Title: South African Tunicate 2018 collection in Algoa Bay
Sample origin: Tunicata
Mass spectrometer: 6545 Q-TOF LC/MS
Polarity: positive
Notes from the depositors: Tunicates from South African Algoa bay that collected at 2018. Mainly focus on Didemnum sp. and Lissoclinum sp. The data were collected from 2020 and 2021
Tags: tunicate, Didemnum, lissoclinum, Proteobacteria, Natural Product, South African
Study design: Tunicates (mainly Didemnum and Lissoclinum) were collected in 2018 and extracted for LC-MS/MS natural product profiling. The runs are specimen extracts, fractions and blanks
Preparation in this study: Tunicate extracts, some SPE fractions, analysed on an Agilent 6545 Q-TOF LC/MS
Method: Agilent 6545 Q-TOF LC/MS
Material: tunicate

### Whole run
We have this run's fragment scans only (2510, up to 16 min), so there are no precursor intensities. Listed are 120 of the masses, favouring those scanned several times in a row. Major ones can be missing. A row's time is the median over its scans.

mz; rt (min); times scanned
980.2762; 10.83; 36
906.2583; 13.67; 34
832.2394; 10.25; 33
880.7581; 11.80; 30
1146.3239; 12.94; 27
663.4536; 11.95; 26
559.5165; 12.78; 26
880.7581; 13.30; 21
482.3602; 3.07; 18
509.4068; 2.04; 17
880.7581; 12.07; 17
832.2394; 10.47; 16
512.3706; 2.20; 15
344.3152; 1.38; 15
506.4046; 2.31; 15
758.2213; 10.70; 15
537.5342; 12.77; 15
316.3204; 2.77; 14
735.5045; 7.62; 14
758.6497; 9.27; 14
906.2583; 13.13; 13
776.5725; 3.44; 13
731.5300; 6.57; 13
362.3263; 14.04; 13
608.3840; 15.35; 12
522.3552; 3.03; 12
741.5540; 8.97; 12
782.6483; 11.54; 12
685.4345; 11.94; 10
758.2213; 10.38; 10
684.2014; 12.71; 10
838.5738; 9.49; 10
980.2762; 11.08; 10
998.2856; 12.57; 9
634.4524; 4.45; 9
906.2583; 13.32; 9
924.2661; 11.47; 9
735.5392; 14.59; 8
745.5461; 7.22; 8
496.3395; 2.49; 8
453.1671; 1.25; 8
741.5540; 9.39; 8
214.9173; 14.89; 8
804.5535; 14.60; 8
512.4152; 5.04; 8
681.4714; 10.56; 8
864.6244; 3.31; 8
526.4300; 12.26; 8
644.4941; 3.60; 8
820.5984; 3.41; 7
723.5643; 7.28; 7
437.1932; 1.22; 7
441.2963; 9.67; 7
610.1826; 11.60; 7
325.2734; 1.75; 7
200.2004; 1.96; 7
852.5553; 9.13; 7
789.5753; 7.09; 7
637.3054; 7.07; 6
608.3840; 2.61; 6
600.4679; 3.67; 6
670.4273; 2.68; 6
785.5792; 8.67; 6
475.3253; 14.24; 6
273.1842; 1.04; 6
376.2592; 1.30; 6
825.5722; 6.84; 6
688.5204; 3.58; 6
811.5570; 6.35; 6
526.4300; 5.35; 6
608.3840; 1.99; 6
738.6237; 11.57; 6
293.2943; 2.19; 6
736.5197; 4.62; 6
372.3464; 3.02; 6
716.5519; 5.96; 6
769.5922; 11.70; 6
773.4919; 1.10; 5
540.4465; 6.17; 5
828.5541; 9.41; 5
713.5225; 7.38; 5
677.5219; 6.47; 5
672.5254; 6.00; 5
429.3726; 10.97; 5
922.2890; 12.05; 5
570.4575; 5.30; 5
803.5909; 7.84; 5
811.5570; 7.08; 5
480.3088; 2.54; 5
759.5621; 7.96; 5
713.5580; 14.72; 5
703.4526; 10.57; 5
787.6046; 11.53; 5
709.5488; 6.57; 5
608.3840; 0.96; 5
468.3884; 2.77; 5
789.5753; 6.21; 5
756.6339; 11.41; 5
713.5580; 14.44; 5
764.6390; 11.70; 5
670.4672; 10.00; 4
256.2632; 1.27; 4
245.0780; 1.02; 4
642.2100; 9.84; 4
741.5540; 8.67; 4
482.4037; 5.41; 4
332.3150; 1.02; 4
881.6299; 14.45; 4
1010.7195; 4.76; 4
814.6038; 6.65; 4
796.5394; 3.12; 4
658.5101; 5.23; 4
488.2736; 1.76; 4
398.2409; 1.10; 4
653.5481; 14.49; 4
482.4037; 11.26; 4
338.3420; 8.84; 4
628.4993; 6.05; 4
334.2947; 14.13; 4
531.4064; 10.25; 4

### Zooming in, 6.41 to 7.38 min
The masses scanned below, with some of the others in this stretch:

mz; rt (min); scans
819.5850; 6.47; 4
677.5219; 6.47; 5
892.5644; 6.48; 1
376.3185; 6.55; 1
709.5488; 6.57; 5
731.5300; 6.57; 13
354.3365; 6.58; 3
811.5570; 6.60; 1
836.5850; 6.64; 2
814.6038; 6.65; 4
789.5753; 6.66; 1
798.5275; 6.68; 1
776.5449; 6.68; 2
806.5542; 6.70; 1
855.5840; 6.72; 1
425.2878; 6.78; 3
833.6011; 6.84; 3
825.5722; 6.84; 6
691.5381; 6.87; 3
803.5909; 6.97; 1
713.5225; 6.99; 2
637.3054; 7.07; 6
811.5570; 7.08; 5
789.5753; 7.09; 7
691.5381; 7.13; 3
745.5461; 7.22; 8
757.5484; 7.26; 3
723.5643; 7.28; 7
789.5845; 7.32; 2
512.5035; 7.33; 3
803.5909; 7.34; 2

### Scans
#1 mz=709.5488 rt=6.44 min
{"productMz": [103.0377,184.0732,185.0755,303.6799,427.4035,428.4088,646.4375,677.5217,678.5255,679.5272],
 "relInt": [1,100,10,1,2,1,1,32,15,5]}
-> Ion formula C37H78N2O8P+; adduct and structure open.
Peak assignments: 677.5217: C36H74N2O7P+ loss of CH4O

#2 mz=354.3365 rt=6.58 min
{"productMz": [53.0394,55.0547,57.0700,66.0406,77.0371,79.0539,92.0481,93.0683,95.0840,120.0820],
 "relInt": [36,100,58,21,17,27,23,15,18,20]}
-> Ion formula C22H44NO2+; adduct and structure open.
Peak assignments: 79.0539: C6H7+; 57.0700: C4H9+; 55.0547: C4H7+; 53.0394: C4H5+
Structure candidates, most likely first: 17% N-hydroxydocos-13-enamide, CCCCCCCCC=CCCCCCCCCCCCC(=O)NO as [M+H]+; 5% [(Z)-octadec-9-enyl] 2-methylprop-2-enoate, C=C(C)C(=O)OCCCCCCCCC=CCCCCCCCC as [M+NH4]+; 4% N-(2-ethoxyethyl)octadec-9-enamide, CCCCCCCCC=CCCCCCCCC(=O)NCCOCC as [M+H]+; 74% something else

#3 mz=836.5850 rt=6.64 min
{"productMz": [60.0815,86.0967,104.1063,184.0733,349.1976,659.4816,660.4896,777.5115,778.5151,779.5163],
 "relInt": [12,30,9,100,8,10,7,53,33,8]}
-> Losses from the precursor: C3H9N to 777.5115. By mass alone: 104.1063 C5H14NO+, 86.0967 C5H12N+, 60.0815 C3H10N+.

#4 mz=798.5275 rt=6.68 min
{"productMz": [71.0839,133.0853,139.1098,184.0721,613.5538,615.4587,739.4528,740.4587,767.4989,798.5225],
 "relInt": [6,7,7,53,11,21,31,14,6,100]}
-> Ion formula C41H78NNaO10P+; adduct and structure open. Likely class: Glycerophospholipids. This ion alone may not settle the call.
Peak assignments: 798.5225: C41H78NNaO10P+ (precursor); 739.4528: C38H69NaO10P+ loss of C3H9N; 613.5538: C39H74NaO3+ loss of C2H4NO7P; 139.1098: C7H16NaO+

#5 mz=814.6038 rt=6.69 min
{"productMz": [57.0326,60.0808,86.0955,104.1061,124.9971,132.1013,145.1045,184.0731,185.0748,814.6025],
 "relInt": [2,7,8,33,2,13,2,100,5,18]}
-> By mass alone: 104.1061 C5H14NO+, 60.0808 C3H10N+. Commonly read as 104.1061 (choline), though other structures fit.

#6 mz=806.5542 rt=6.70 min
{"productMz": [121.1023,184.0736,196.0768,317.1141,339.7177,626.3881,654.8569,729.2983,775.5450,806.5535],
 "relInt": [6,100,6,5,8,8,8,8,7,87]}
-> Tentative composition C42H81NO11P+.
Peak assignments: 806.5535: C42H81NO11P+ (precursor); 317.1141: C14H22O6P+

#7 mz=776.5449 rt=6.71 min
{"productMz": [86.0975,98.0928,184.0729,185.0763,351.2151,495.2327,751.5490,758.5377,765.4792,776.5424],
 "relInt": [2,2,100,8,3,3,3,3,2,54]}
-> Tentatively the lipid PS 35:1 (C41H78NO10P, [M+H]+). This scan alone may not settle the call.

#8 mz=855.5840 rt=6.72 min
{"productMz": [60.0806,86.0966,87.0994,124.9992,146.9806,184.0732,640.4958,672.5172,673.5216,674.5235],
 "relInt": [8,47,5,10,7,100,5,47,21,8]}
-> Ion C46H84N2O10P+, likely [M+NH4]+ of C46H80NO10P; structure open. Likely class: Glycerophospholipids.
Peak assignments: 124.9992: C2H6O4P+; 86.0966: C5H12N+; 60.0806: C3H10N+

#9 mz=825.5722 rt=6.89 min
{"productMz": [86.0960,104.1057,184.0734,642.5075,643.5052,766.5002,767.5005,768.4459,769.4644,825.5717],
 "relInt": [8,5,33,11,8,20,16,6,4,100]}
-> Tentative composition C43H83N2NaO9P+. This scan alone may not settle the call.
Peak assignments: 825.5717: C43H83N2NaO9P+ (precursor); 766.5002: C40H74NNaO9P+ loss of C3H9N; 86.0960: C5H12N+

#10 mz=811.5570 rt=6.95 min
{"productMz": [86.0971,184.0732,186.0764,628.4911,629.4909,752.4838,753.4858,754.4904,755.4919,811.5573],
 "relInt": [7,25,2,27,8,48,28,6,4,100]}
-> Tentative composition C42H81N2NaO9P+.
Peak assignments: 811.5573: C42H81N2NaO9P+ (precursor); 752.4838: C39H72NNaO9P+ loss of C3H9N; 86.0971: C5H12N+

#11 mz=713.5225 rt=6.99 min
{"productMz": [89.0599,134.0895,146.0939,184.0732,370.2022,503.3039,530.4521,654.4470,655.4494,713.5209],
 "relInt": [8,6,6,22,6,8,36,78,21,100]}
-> Tentatively the lipid SM 32:1;O3 (C37H75N2O7P, [M+Na]+). This scan alone may not settle the call.
Peak assignments: 713.5209: C37H75N2NaO7P+ (precursor); 654.4470: C34H66NNaO7P+ loss of C3H9N; 530.4521: C32H61NNaO3+ loss of C5H14NO4P; 146.0939: C8H13NNa+

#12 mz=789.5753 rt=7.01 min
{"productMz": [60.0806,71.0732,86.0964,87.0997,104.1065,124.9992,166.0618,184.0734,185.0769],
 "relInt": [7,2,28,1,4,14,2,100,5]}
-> Tentative composition C42H82N2O9P+. This scan alone may not settle the call.
Peak assignments: 124.9992: C2H6O4P+; 104.1065: C5H14NO+; 86.0964: C5H12N+; 60.0806: C3H10N+

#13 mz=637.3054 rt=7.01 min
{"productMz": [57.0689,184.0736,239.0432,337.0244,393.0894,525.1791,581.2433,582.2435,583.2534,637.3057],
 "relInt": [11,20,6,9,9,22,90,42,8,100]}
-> Losses from the precursor: C4H8 to 581.2433. By mass alone: 57.0689 C4H9+.

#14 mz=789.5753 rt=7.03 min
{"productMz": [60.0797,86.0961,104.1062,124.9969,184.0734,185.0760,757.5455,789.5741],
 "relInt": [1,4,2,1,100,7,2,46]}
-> Tentative composition C42H82N2O9P+.

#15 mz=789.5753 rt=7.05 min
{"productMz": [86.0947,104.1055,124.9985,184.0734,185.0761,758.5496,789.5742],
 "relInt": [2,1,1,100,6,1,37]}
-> Tentative composition C42H82N2O9P+.

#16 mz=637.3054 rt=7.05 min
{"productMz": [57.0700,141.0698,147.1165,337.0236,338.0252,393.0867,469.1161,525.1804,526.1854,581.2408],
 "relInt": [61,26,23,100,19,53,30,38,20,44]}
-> Ion C33H51O8P2+, likely [M+H]+ of C33H50O8P2; structure open.
Peak assignments: 581.2408: C29H43O8P2+ loss of C4H8; 526.1854: C25H36O8P2+•; 525.1804: C25H35O8P2+ loss of C8H16; 469.1161: C21H27O8P2+ loss of C12H24; 393.0867: C15H23O8P2+; 337.0236: C11H15O8P2+; 147.1165: C11H15+; 141.0698: C11H9+; 57.0700: C4H9+
Structure candidates for C33H50O8P2 [M+H]+, most likely first: 48% CC(C)(C)c1ccc(OP2(=O)OCC3(CO2)COP(=O)(Oc2ccc(C(C)(C)C)cc2C(C)(C)C)OC3)c(C(C)(C)C)c1; 52% something else

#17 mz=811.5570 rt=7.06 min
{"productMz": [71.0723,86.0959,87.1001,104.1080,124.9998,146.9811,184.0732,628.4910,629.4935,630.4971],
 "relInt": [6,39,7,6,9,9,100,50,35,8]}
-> Tentative composition C42H81N2NaO9P+.
Peak assignments: 146.9811: C2H5NaO4P+; 86.0959: C5H12N+

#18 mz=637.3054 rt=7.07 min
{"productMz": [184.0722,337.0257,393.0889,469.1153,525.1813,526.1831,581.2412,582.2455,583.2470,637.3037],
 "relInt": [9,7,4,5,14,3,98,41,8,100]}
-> Tentative composition C23H46N6NaO13+. This scan alone may not settle the call.
Peak assignments: 637.3037: C23H46N6NaO13+ (precursor); 581.2412: C19H38N6NaO13+ loss of C4H8; 469.1153: C11H22N6NaO13+ loss of C12H24

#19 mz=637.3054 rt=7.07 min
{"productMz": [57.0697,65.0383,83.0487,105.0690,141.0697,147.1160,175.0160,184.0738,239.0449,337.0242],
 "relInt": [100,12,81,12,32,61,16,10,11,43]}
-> [M+Na]+ of C23H46N6O13; a weak lead is Neomycin, NCC1OC(OC2C(CO)OC(OC3C(O)C(N)CC(N)C3OC3OC(CN)C(O)C(O)C3N)C2O)C(N)C(O)C1O or something close to it. This scan alone may not settle the call.
Peak assignments: 239.0449: C13H7N2O3+; 147.1160: C11H15+; 141.0697: C11H9+; 105.0690: C8H9+; 83.0487: C5H7O+; 65.0383: C5H5+; 57.0697: C4H9+
Structure candidates for C23H46N6O13 [M+Na]+, most likely first: 34% Neomycin, NCC1OC(OC2C(CO)OC(OC3C(O)C(N)CC(N)C3OC3OC(CN)C(O)C(O)C3N)C2O)C(N)C(O)C1O; 3% NCC1OC(OC2C(CO)OC(OC3C(O)C(N)CC(N)C3OC3OC(CN)C(O)C(O)C3N)C2O)C(N)(O)CC1O; 63% something else

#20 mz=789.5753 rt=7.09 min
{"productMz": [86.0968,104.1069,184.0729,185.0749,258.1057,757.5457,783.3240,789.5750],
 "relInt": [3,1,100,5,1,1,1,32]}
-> Tentative composition C42H82N2O9P+.

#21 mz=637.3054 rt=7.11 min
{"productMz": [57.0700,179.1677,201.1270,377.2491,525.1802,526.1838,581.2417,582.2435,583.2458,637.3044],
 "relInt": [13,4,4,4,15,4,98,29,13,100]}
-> Tentative composition C23H46N6NaO13+. This scan alone may not settle the call.
Peak assignments: 637.3044: C23H46N6NaO13+ (precursor); 581.2417: C19H38N6NaO13+ loss of C4H8; 201.1270: C14H17O+; 57.0700: C4H9+

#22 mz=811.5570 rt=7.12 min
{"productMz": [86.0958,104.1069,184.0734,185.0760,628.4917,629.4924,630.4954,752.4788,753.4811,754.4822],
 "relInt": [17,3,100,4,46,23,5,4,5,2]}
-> Tentative composition C42H81N2NaO9P+.
Peak assignments: 753.4811: C38H71N2NaO9P+ loss of C4H10; 86.0958: C5H12N+

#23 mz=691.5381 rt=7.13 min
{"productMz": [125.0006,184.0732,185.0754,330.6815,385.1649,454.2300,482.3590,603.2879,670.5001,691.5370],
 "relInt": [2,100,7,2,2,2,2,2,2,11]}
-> Ion C37H76N2O7P+, likely [M+H]+ of C37H75N2O7P; structure open.

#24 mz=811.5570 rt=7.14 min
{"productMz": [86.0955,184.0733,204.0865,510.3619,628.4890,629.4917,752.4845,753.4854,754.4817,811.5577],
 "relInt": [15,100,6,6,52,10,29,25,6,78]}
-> Tentative composition C42H81N2NaO9P+.
Peak assignments: 811.5577: C42H81N2NaO9P+ (precursor); 752.4845: C39H72NNaO9P+ loss of C3H9N; 204.0865: C8H14NO5+; 86.0955: C5H12N+

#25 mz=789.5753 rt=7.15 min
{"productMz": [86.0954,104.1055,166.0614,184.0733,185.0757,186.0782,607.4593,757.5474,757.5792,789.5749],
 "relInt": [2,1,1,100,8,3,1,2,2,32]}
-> Tentative composition C42H82N2O9P+.

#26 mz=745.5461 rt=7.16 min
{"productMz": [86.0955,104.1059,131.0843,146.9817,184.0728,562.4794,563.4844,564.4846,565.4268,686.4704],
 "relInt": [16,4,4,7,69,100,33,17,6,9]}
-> Tentative composition C38H79N2NaO8P+. Likely class: Glycerophospholipids. This ion alone may not settle the call.
Peak assignments: 686.4704: C35H70NNaO8P+ loss of C3H9N; 146.9817: C2H5NaO4P+; 86.0955: C5H12N+

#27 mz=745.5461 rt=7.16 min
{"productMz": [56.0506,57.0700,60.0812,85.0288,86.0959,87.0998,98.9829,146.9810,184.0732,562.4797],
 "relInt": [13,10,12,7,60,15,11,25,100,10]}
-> Tentative composition C38H79N2NaO8P+. This ion alone may not settle the call.
Peak assignments: 86.0959: C5H12N+; 85.0288: C4H5O2+; 60.0812: C3H10N+; 57.0700: C4H9+

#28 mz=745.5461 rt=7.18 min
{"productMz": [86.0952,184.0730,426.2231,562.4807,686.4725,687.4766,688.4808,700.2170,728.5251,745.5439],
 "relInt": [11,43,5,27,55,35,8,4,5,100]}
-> Tentative composition C38H79N2NaO8P+. Likely class: Glycerophospholipids. This ion alone may not settle the call.
Peak assignments: 745.5439: C38H79N2NaO8P+ (precursor); 686.4725: C35H70NNaO8P+ loss of C3H9N

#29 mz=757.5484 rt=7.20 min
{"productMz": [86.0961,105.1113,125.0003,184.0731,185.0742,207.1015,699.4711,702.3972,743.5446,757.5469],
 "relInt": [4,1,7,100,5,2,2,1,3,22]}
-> Tentative composition C41H78N2O8P+.
Peak assignments: 757.5469: C41H78N2O8P+ (precursor); 125.0003: C2H6O4P+

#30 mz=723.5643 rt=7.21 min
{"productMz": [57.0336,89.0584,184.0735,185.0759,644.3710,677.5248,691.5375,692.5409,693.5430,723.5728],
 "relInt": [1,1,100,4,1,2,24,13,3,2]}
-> Ion formula C38H80N2O8P+; adduct and structure open.
Peak assignments: 723.5728: C38H80N2O8P+ (precursor); 691.5375: C37H76N2O7P+ loss of CH4O

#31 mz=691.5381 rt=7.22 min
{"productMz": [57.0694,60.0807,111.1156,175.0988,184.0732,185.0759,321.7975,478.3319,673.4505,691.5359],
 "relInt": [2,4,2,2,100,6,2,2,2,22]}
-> Likely the lipid SM 32:1;O3 (C37H75N2O7P, [M+H]+).
Peak assignments: 691.5359: C37H76N2O7P+ (precursor); 60.0807: C3H10N+

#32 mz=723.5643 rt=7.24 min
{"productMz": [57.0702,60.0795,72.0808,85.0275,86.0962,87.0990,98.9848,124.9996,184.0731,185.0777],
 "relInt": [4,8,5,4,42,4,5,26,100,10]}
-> Tentative composition C38H80N2O8P+. Likely class: Glycerophospholipids. This scan alone may not settle the call.
Peak assignments: 124.9996: C2H6O4P+; 98.9848: H4O4P+; 86.0962: C5H12N+; 72.0808: C4H10N+

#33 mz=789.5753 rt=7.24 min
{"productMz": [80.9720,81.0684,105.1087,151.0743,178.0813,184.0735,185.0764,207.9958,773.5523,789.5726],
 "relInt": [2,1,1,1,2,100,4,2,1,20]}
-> Tentative composition C42H82N2O9P+.

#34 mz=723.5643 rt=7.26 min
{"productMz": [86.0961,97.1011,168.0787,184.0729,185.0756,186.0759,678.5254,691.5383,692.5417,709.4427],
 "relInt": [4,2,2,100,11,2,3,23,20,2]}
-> Ion formula C38H80N2O8P+; adduct and structure open.
Peak assignments: 691.5383: C37H76N2O7P+ loss of CH4O

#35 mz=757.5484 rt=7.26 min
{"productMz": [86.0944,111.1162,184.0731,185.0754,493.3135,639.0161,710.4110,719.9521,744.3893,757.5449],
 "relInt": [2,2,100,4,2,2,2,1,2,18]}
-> Tentative composition C41H78N2O8P+. This scan alone may not settle the call.

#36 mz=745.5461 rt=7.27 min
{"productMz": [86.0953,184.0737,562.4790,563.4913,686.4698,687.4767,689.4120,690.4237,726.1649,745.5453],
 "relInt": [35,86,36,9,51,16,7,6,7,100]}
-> Tentative composition C38H79N2NaO8P+. Likely class: Glycerophospholipids. This ion alone may not settle the call.
Peak assignments: 745.5453: C38H79N2NaO8P+ (precursor); 686.4698: C35H70NNaO8P+ loss of C3H9N; 562.4790: C33H65NNaO4+ loss of C5H14NO4P

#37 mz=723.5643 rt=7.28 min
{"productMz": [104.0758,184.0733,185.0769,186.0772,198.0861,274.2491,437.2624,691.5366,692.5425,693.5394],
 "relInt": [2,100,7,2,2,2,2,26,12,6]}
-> Ion formula C38H80N2O8P+; adduct and structure open. Likely class: Glycerophospholipids.
Peak assignments: 691.5366: C37H76N2O7P+ loss of CH4O

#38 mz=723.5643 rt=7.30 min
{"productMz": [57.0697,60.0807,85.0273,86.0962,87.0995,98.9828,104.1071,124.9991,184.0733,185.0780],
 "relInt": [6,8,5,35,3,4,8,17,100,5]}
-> Tentative composition C38H80N2O8P+. Likely class: Glycerophospholipids. This scan alone may not settle the call.
Peak assignments: 124.9991: C2H6O4P+; 104.1071: C5H14NO+; 86.0962: C5H12N+; 60.0807: C3H10N+; 57.0697: C4H9+

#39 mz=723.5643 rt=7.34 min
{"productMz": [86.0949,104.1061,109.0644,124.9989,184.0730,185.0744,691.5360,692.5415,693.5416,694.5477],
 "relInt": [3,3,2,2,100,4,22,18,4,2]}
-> Ion formula C38H80N2O8P+; adduct and structure open.
Peak assignments: 691.5360: C37H76N2O7P+ loss of CH4O

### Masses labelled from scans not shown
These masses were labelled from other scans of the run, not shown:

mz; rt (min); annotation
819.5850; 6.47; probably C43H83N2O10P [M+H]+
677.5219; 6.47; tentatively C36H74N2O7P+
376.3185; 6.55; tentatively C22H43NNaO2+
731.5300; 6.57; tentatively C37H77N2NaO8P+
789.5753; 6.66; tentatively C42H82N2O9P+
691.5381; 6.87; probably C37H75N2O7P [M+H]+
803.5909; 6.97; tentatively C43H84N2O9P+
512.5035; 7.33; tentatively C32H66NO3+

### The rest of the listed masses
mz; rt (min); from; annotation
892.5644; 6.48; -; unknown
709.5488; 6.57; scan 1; C37H78N2O8P+
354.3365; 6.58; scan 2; C22H44NO2+
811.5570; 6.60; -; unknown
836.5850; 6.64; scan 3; unknown
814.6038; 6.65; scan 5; unknown
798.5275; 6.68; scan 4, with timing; probably [M+Na]+ of the molecule that gives 776.5449 (tentatively PS 35:1)
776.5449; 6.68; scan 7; tentatively PS 35:1, C41H78NO10P [M+H]+
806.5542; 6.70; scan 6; tentatively C42H81NO11P+
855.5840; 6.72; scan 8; probably C46H80NO10P [M+NH4]+
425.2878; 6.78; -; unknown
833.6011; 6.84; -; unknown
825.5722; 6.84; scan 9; tentatively C43H83N2NaO9P+
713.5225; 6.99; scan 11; tentatively SM 32:1;O3, C37H75N2O7P [M+Na]+
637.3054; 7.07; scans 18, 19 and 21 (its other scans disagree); tentatively Neomycin or an isomer, C23H46N6O13 [M+Na]+
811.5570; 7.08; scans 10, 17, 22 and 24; tentatively C42H81N2NaO9P+
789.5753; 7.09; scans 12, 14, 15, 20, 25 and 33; tentatively C42H82N2O9P+
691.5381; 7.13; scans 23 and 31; likely SM 32:1;O3, C37H75N2O7P [M+H]+
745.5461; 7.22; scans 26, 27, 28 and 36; tentatively C38H79N2NaO8P+
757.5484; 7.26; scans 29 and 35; tentatively C41H78N2O8P+
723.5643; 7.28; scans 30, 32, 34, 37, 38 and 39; C38H80N2O8P+
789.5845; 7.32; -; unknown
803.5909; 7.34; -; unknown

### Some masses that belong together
- At 6.68 min, 2 masses probably come from one molecule, tentatively PS 35:1 (C41H78NO10P): 776.5449 [M+H]+ and 798.5275 [M+Na]+.